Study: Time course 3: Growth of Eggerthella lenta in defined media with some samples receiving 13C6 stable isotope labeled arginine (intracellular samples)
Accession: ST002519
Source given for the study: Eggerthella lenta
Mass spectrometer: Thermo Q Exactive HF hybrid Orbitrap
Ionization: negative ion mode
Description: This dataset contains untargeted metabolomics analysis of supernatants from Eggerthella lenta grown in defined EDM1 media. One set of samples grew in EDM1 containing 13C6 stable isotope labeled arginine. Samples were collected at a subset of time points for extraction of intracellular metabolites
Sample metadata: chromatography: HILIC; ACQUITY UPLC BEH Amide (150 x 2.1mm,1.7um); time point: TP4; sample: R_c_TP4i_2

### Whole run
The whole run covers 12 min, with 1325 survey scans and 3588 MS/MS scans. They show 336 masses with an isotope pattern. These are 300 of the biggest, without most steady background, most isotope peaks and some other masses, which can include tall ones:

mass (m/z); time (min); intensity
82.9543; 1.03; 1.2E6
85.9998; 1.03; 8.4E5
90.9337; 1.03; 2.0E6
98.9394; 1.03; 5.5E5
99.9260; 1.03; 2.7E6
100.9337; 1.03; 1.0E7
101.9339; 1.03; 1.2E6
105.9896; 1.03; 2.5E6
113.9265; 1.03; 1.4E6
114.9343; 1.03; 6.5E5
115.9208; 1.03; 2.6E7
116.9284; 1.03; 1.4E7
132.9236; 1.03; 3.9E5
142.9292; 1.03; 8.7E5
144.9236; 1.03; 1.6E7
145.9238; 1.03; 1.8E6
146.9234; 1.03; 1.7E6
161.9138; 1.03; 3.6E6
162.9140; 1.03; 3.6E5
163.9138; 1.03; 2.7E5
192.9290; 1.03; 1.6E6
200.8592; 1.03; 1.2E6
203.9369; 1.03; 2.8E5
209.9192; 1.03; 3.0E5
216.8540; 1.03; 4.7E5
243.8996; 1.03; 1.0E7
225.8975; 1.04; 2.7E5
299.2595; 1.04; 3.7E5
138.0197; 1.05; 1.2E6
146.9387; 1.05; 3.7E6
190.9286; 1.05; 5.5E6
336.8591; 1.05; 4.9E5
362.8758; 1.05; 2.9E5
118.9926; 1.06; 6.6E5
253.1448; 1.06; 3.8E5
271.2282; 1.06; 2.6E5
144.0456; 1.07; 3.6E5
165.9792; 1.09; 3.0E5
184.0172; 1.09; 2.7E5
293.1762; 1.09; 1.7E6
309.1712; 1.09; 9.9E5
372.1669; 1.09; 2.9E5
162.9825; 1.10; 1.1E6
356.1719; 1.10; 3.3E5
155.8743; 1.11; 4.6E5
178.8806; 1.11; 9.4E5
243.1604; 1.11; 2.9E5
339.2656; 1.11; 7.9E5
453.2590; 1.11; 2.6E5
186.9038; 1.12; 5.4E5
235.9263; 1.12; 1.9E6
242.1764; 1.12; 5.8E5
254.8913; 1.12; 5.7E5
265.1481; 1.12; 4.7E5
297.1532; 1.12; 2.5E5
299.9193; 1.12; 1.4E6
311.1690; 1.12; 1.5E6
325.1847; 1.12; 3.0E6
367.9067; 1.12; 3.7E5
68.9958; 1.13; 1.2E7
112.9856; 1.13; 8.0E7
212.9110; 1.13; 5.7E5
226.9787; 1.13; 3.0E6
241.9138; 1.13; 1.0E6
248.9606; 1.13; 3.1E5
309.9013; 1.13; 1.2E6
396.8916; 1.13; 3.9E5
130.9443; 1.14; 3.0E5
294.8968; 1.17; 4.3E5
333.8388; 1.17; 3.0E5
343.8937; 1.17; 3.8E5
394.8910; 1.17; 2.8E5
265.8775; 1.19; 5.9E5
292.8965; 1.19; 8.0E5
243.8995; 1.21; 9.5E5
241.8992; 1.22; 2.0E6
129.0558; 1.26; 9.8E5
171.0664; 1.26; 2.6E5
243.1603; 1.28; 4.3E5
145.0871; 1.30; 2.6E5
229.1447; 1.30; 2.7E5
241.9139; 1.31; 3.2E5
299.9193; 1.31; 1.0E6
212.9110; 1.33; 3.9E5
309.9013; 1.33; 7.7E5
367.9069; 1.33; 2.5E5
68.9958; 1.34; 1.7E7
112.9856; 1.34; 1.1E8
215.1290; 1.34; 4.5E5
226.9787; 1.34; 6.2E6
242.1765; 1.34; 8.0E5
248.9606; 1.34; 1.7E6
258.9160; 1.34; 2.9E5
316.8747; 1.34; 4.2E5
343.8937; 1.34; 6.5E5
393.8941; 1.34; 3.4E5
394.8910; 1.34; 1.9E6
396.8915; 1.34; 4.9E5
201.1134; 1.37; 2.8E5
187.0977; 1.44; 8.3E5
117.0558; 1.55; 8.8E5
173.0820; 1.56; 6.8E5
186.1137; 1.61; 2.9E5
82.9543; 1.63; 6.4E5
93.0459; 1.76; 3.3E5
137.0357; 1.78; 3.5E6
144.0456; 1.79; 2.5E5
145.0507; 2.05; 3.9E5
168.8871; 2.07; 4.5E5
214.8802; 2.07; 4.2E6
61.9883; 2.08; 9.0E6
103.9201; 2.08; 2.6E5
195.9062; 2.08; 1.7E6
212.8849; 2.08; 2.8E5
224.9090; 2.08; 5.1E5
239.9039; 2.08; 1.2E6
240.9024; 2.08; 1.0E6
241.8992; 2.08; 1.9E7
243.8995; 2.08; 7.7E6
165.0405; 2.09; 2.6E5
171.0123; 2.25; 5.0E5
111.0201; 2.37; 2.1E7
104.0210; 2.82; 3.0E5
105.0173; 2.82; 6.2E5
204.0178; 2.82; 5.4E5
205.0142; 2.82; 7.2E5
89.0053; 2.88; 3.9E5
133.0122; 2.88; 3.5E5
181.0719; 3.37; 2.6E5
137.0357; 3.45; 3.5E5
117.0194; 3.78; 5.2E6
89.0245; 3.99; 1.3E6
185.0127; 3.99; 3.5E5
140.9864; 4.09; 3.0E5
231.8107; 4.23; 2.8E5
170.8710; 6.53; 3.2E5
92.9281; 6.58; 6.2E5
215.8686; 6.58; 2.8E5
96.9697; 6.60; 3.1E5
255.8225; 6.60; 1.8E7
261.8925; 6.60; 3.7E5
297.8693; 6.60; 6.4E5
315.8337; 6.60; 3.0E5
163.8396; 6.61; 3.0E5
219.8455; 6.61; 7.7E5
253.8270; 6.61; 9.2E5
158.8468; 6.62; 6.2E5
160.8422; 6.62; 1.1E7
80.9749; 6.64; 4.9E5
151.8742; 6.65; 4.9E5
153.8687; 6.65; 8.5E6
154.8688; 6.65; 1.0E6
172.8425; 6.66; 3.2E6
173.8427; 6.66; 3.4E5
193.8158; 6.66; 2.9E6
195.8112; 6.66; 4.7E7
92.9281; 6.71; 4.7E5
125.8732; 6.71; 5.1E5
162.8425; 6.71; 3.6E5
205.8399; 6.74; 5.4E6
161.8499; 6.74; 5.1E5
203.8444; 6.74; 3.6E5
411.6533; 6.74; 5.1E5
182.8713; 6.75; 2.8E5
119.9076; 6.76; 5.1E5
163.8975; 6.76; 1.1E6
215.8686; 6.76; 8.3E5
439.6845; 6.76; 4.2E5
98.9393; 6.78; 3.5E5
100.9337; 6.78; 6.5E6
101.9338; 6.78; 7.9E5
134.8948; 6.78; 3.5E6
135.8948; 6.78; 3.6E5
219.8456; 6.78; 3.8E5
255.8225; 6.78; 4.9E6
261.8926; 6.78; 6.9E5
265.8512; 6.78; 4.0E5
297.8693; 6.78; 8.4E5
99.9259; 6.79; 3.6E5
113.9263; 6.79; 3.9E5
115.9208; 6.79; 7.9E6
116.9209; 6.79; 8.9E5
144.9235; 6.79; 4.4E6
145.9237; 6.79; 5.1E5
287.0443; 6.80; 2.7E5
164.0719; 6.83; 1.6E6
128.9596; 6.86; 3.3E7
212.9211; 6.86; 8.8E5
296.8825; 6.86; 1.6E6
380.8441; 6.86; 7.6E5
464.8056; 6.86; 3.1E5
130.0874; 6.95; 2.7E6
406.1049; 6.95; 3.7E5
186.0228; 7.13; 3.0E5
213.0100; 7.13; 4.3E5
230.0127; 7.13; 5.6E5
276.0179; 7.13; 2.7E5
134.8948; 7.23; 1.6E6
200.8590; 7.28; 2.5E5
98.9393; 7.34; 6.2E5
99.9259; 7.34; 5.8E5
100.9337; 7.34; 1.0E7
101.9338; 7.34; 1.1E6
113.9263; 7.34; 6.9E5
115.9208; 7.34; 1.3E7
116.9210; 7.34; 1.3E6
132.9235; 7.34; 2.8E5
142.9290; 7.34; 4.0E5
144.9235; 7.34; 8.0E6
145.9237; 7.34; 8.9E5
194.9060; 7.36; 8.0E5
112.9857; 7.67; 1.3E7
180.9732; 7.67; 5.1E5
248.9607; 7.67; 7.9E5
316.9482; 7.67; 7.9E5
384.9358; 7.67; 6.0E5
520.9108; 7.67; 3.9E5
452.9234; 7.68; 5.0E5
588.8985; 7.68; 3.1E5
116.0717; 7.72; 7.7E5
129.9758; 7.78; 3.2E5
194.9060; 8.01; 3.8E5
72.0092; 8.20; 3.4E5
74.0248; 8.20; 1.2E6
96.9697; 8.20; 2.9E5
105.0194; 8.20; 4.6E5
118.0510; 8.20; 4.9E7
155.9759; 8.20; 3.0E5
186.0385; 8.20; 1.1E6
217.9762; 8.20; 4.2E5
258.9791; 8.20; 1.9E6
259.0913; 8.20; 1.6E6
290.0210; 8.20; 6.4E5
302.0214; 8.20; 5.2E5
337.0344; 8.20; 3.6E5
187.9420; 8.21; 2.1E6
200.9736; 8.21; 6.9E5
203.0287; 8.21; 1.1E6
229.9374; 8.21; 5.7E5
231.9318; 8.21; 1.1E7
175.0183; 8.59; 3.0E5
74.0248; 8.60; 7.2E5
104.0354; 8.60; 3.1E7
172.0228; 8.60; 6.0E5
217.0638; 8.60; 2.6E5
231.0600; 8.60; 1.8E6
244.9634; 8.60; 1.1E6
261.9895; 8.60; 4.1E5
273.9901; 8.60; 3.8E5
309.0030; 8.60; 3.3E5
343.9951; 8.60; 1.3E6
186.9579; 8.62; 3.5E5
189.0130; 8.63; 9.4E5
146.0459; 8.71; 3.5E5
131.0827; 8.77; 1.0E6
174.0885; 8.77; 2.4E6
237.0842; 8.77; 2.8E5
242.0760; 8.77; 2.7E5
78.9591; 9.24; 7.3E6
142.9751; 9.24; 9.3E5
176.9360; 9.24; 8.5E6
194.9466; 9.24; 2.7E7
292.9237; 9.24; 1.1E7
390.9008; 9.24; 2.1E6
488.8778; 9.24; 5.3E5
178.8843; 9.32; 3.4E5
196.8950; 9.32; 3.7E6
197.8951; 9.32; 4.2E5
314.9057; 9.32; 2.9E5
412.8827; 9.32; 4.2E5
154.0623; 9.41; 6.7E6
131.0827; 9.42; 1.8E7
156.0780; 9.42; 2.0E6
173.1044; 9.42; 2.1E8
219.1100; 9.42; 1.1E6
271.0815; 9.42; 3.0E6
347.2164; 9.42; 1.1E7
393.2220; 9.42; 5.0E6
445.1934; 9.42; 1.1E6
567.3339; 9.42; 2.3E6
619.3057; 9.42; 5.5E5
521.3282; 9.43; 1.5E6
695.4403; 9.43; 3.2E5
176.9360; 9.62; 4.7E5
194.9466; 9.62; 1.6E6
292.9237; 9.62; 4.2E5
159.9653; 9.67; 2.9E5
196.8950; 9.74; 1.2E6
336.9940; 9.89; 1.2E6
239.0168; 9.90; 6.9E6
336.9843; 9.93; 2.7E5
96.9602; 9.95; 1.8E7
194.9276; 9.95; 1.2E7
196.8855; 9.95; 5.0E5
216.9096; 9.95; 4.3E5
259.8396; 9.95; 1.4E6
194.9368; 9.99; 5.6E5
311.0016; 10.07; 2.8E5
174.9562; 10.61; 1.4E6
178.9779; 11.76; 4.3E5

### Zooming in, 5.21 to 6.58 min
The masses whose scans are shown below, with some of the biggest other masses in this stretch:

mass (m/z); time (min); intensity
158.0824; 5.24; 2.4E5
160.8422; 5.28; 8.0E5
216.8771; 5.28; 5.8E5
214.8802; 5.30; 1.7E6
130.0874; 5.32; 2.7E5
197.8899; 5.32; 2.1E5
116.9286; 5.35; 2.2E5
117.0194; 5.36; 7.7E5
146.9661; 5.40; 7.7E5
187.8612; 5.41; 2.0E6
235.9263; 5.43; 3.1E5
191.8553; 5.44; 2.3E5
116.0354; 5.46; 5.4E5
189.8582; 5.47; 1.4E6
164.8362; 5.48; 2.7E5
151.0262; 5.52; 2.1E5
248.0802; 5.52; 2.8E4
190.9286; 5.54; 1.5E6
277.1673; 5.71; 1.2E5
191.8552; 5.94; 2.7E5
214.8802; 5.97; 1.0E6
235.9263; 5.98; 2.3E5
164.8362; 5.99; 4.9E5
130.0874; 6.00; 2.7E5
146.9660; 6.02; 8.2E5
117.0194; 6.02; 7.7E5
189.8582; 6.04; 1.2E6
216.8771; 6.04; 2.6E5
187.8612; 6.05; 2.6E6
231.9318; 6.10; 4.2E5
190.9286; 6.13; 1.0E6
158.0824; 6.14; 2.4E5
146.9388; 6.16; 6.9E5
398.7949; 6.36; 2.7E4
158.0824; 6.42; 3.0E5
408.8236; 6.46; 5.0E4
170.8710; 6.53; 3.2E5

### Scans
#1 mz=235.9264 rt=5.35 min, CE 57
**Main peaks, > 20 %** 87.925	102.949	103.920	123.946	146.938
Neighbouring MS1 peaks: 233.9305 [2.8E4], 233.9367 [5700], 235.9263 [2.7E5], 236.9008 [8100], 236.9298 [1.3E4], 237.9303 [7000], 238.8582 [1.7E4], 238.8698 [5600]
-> Likely inorganic or metal-containing ion. Estimated probability 0.80.

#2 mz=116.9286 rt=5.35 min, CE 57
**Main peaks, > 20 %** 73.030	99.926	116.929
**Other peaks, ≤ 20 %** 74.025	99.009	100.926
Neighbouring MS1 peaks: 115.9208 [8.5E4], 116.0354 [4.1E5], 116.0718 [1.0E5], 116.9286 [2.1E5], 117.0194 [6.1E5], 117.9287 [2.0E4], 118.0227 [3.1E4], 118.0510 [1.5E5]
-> No confident formula. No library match. The spectrum may be mixed.

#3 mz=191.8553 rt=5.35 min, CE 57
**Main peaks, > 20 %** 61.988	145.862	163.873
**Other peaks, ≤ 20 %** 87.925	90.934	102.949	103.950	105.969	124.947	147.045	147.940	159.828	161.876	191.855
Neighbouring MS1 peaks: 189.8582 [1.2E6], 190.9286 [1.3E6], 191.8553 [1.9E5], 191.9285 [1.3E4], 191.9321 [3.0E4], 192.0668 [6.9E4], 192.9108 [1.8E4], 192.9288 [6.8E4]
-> Likely inorganic or metal-containing ion. Estimated probability 0.80.

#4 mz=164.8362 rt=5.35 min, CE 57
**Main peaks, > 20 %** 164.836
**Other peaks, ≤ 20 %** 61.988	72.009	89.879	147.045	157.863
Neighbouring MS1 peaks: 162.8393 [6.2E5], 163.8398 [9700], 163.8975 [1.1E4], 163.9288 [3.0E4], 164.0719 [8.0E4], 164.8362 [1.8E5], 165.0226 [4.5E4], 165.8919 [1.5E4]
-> Likely inorganic or metal-containing ion. A better scan would help confirm this. Estimated probability 0.78.

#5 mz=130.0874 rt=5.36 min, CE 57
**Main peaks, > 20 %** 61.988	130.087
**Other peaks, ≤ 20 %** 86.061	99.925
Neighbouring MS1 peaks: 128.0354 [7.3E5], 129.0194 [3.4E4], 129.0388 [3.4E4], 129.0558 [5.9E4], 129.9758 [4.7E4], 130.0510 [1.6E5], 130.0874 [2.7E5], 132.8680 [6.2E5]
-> Composition C6H12NO2-; not identified further.

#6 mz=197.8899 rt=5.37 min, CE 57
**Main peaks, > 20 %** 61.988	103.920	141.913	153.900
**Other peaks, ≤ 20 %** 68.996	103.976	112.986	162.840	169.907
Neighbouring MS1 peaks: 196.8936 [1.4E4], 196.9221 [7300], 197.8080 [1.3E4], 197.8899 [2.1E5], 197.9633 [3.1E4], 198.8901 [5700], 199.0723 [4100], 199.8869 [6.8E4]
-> Likely inorganic or metal-containing ion. Estimated probability 0.80.

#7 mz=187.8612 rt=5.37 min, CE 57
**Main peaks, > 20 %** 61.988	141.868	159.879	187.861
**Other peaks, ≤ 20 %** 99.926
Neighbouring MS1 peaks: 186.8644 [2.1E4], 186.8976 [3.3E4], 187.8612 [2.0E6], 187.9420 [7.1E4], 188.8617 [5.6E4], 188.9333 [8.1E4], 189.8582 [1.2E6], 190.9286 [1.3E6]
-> Likely inorganic or metal-containing ion. Estimated probability 0.80.

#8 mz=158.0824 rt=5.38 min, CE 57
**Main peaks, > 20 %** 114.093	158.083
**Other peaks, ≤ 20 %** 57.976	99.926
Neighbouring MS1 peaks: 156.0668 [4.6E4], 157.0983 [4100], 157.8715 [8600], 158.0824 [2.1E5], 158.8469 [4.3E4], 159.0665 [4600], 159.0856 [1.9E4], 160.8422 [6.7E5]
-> C7H12NO3-; most likely C7H13NO3 as [M-H]-. No structure assigned.

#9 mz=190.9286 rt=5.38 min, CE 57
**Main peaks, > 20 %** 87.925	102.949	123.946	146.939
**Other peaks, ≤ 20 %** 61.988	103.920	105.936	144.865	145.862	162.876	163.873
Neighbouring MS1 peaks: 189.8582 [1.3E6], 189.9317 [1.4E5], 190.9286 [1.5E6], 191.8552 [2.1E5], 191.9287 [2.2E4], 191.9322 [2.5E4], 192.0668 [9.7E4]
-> Likely inorganic or metal-containing ion. Estimated probability 0.80.

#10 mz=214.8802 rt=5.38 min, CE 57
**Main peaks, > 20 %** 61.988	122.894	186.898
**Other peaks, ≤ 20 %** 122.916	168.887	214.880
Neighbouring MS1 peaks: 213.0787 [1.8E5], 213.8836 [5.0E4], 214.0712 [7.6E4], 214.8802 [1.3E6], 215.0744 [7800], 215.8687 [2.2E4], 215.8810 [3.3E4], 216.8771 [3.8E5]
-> Likely inorganic or metal-containing ion. Estimated probability 0.80.

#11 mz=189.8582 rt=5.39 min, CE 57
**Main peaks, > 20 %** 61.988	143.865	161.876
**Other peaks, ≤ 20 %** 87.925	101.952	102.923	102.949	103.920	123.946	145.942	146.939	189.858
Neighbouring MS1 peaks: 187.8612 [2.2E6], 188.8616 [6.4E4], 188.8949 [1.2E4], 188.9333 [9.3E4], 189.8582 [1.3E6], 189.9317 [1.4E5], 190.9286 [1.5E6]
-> Likely inorganic or metal-containing ion. Estimated probability 0.80.

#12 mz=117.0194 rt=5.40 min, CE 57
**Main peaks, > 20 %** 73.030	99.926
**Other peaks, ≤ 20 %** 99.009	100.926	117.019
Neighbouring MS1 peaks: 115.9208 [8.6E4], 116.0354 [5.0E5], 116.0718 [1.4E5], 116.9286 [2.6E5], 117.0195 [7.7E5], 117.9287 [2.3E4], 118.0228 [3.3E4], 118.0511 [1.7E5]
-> [M-H]- of C4H6O4, probably Succinic acid, O=C(O)CCC(=O)O. Estimated probability 0.75.
Structure candidates for C4H6O4 [M-H]-, most likely first: Succinic acid, O=C(O)CCC(=O)O, p=0.75 | other, p=0.25
Annotated peaks: m/z 73.030 C3H5O2- loss of CO2 | m/z 99.009 C4H3O3- loss of H2O | m/z 117.019 C4H5O4- precursor

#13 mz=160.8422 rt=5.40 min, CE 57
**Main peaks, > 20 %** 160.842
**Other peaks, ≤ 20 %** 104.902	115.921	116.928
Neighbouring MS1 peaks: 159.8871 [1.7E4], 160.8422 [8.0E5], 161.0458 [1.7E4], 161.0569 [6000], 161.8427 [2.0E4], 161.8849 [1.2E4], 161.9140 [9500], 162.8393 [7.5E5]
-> Likely inorganic or metal-containing ion. A better scan would help confirm this. Estimated probability 0.78.

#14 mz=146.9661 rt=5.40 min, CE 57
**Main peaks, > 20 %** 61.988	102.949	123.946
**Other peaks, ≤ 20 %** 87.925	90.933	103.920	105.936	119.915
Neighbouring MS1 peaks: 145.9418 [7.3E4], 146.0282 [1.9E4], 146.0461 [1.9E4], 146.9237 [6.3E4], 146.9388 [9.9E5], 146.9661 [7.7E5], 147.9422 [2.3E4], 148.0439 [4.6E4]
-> Likely inorganic or metal-containing ion. Estimated probability 0.80. The spectrum may be mixed.

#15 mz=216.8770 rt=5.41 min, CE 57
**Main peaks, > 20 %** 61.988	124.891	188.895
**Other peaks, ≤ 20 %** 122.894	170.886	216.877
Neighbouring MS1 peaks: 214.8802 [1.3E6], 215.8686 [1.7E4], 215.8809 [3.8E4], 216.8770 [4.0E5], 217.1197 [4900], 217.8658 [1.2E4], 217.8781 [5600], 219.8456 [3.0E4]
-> Likely inorganic or metal-containing ion. Estimated probability 0.80.

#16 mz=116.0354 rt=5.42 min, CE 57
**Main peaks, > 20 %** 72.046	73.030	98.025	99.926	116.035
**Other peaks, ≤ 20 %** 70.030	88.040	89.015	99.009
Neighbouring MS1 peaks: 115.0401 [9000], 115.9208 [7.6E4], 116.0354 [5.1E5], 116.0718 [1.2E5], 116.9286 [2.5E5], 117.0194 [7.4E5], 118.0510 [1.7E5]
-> Composition C4H6NO3-; not identified further. Estimated probability 1.00.
Annotated peaks: m/z 70.030 C3H4NO- loss of CH2O2 | m/z 72.046 C3H6NO- loss of CO2 | m/z 73.030 C3H5O2- loss of HNCO | m/z 88.040 C3H6NO2- loss of CO | m/z 98.025 C4H4NO2- loss of H2O | m/z 99.009 C4H3O3- loss of NH3 | m/z 116.035 C4H6NO3- precursor

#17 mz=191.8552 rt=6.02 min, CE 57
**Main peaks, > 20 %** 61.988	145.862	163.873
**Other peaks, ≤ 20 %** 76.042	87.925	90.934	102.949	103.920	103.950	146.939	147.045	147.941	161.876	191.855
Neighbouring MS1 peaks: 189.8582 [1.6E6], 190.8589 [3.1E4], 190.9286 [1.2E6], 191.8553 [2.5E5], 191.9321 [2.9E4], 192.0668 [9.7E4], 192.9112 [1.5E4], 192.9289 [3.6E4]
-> Likely inorganic or metal-containing ion. Estimated probability 0.80.

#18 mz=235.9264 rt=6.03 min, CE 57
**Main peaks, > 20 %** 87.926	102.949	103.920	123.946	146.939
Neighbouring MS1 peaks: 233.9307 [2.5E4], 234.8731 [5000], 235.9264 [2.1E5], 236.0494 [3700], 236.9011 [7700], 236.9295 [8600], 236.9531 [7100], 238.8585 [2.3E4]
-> Likely inorganic or metal-containing ion. Estimated probability 0.80.

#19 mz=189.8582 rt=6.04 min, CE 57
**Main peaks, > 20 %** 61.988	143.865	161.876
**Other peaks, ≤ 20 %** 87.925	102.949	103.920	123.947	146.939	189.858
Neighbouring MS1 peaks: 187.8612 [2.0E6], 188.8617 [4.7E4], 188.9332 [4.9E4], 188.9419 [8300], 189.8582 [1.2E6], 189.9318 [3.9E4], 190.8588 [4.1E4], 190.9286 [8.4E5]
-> Likely inorganic or metal-containing ion. Estimated probability 0.80.

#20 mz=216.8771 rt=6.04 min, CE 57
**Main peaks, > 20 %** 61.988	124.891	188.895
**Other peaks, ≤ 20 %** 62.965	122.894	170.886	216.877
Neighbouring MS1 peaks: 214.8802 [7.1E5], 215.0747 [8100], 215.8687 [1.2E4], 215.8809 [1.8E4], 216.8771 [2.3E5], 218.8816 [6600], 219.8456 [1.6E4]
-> Likely inorganic or metal-containing ion. Estimated probability 0.80.

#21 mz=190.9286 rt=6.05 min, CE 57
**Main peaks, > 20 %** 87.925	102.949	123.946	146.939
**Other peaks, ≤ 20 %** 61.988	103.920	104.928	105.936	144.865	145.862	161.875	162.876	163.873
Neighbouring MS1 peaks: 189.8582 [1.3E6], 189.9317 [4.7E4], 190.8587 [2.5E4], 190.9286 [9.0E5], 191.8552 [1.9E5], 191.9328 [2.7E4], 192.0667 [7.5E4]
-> Likely inorganic or metal-containing ion. Estimated probability 0.80.

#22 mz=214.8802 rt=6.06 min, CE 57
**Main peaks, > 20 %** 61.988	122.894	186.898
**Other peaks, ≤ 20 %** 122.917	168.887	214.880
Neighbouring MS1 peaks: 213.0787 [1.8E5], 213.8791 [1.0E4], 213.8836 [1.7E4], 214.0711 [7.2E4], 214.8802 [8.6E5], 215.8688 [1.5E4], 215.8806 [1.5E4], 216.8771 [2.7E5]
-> Likely inorganic or metal-containing ion. Estimated probability 0.80.

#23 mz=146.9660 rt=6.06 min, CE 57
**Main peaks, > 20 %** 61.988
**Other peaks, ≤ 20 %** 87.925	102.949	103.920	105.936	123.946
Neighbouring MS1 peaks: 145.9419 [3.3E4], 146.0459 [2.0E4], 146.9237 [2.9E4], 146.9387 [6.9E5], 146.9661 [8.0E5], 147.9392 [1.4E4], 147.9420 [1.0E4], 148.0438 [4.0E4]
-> Likely inorganic or metal-containing ion. A better scan would help confirm this. Estimated probability 0.78.

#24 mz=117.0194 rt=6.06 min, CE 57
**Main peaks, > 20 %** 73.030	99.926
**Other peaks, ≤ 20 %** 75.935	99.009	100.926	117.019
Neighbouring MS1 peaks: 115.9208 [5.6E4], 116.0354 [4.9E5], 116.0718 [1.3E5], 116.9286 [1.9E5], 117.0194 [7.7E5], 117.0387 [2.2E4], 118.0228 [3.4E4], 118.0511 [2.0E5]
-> [M-H]- of C4H6O4, probably Succinic acid, O=C(O)CCC(=O)O. Estimated probability 0.75.
Structure candidates for C4H6O4 [M-H]-, most likely first: Succinic acid, O=C(O)CCC(=O)O, p=0.75 | other, p=0.25
Annotated peaks: m/z 73.030 C3H5O2- loss of CO2 | m/z 99.009 C4H3O3- loss of H2O | m/z 117.019 C4H5O4- precursor

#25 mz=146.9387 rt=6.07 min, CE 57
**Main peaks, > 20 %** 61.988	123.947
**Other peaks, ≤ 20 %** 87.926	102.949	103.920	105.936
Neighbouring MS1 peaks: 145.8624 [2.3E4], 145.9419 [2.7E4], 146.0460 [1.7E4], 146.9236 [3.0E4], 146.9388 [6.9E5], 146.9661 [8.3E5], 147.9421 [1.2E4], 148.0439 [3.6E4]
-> Likely inorganic or metal-containing ion. Estimated probability 0.80. The spectrum may be mixed.

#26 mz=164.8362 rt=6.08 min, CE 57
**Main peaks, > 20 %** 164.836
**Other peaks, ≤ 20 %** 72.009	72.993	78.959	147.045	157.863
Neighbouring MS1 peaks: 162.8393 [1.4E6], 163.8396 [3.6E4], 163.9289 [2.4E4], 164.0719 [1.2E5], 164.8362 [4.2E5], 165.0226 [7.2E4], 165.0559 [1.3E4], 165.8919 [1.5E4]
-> Likely inorganic or metal-containing ion. A better scan would help confirm this. Estimated probability 0.78.

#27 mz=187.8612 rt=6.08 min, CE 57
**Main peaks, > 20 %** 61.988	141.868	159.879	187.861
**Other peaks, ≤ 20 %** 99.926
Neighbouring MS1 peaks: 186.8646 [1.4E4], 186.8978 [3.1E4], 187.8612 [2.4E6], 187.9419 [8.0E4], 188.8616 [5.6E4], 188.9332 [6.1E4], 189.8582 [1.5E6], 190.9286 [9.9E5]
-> Likely inorganic or metal-containing ion. Estimated probability 0.80.

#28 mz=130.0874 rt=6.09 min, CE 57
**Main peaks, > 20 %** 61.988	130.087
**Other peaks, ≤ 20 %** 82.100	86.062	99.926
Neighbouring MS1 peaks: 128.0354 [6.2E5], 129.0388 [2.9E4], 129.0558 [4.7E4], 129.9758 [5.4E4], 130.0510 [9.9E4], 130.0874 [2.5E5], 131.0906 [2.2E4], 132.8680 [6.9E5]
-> Ion formula probably C6H12NO2-.

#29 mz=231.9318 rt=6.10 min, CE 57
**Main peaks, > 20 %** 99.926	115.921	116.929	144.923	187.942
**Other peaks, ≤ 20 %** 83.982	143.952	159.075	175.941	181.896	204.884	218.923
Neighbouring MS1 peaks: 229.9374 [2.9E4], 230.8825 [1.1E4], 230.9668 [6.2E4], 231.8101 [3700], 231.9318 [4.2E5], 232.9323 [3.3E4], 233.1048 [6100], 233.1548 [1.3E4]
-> Likely inorganic or metal-containing ion. Estimated probability 0.80.

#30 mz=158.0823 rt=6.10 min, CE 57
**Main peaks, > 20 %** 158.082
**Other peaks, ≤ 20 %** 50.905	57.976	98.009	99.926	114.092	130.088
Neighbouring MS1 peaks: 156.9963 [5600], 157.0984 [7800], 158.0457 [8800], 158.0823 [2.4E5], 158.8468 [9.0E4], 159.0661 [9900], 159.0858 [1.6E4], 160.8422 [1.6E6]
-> C7H12NO3-; most likely C7H13NO3 as [M-H]-. No structure assigned.

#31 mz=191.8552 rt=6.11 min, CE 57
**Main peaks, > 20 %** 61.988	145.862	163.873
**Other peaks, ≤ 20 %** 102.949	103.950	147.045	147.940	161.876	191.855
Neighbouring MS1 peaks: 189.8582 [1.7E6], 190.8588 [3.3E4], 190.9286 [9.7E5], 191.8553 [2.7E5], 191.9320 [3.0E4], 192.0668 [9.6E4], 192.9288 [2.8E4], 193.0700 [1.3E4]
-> Likely inorganic or metal-containing ion. Estimated probability 0.80.

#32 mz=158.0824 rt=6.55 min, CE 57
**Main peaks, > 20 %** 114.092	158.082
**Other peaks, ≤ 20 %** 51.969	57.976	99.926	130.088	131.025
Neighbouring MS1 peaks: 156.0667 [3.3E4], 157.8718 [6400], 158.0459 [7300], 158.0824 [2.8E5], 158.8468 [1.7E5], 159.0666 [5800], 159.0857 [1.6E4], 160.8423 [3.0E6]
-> C7H12NO3-; most likely C7H13NO3 as [M-H]-. No structure assigned. Estimated probability 0.97.
Structure candidates for C7H13NO3 [M-H]-, most likely first: 3-amino-5-methyl-2-oxohexanoic acid, CC(C)CC(N)C(=O)C(=O)O, p=0.18 | 2-formamido-4-methylpentanoic acid, CC(C)CC(NC=O)C(=O)O, p=0.11 | 2-(2-methylbutylamino)-2-oxoacetic acid, CCC(C)CNC(=O)C(=O)O, p=0.06 | 2-formamido-3-methylpentanoic acid, CCC(C)C(NC=O)C(=O)O, p=0.06 | 3-amino-4-methyl-2-oxohexanoic acid, CCC(C)C(N)C(=O)C(=O)O, p=0.06 | other, p=0.53
Annotated peaks: m/z 114.092 C6H12NO- loss of CO2 | m/z 130.088 C6H12NO2- loss of CO | m/z 158.082 C7H12NO3- precursor

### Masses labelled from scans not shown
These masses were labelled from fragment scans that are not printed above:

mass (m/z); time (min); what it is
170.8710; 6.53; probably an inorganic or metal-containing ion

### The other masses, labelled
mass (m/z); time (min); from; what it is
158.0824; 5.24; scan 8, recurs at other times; probably C7H13NO3 [M-H]- (perhaps background, or a peak's tail)
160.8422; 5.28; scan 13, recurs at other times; probably an inorganic or metal-containing ion (perhaps background, or a peak's tail)
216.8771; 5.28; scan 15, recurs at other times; probably an inorganic or metal-containing ion (perhaps background, or a peak's tail)
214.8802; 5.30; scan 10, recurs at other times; probably an inorganic or metal-containing ion (perhaps background, or a peak's tail)
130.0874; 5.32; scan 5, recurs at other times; probably C6H12NO2- (perhaps background, or a peak's tail)
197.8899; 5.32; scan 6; probably an inorganic or metal-containing ion
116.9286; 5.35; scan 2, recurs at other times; unknown (perhaps background, or a peak's tail)
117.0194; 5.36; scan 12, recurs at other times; likely Succinic acid, C4H6O4 [M-H]- (perhaps background, or a peak's tail)
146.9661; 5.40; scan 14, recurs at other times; probably an inorganic or metal-containing ion (perhaps background, or a peak's tail)
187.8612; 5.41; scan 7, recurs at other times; probably an inorganic or metal-containing ion (perhaps background, or a peak's tail)
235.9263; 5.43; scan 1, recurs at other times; probably an inorganic or metal-containing ion (perhaps background, or a peak's tail)
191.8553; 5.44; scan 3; probably an inorganic or metal-containing ion
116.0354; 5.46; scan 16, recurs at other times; C4H6NO3- (perhaps background, or a peak's tail)
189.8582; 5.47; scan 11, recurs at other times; probably an inorganic or metal-containing ion (perhaps background, or a peak's tail)
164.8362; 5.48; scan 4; probably an inorganic or metal-containing ion
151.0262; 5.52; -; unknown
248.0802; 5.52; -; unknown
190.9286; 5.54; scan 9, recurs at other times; probably an inorganic or metal-containing ion (perhaps background, or a peak's tail)
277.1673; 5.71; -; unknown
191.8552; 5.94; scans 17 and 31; probably an inorganic or metal-containing ion
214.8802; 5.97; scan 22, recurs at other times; probably an inorganic or metal-containing ion (perhaps background, or a peak's tail)
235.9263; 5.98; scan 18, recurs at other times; probably an inorganic or metal-containing ion (perhaps background, or a peak's tail)
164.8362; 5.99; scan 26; probably an inorganic or metal-containing ion
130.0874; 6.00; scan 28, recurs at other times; tentatively C6H12NO2- (perhaps background, or a peak's tail)
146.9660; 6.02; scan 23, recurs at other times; probably an inorganic or metal-containing ion (perhaps background, or a peak's tail)
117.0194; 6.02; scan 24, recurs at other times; likely Succinic acid, C4H6O4 [M-H]- (perhaps background, or a peak's tail)
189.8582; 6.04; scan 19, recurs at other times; probably an inorganic or metal-containing ion (perhaps background, or a peak's tail)
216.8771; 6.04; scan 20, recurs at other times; probably an inorganic or metal-containing ion (perhaps background, or a peak's tail)
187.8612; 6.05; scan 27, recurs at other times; probably an inorganic or metal-containing ion (perhaps background, or a peak's tail)
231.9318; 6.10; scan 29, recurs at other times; probably an inorganic or metal-containing ion (perhaps background, or a peak's tail)
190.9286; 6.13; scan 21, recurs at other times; probably an inorganic or metal-containing ion (perhaps background, or a peak's tail)
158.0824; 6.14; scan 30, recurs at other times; probably C7H13NO3 [M-H]- (perhaps background, or a peak's tail)
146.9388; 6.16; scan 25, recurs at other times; probably an inorganic or metal-containing ion (perhaps background, or a peak's tail)
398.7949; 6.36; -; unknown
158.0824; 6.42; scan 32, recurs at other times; probably C7H13NO3 [M-H]- (perhaps background, or a peak's tail)
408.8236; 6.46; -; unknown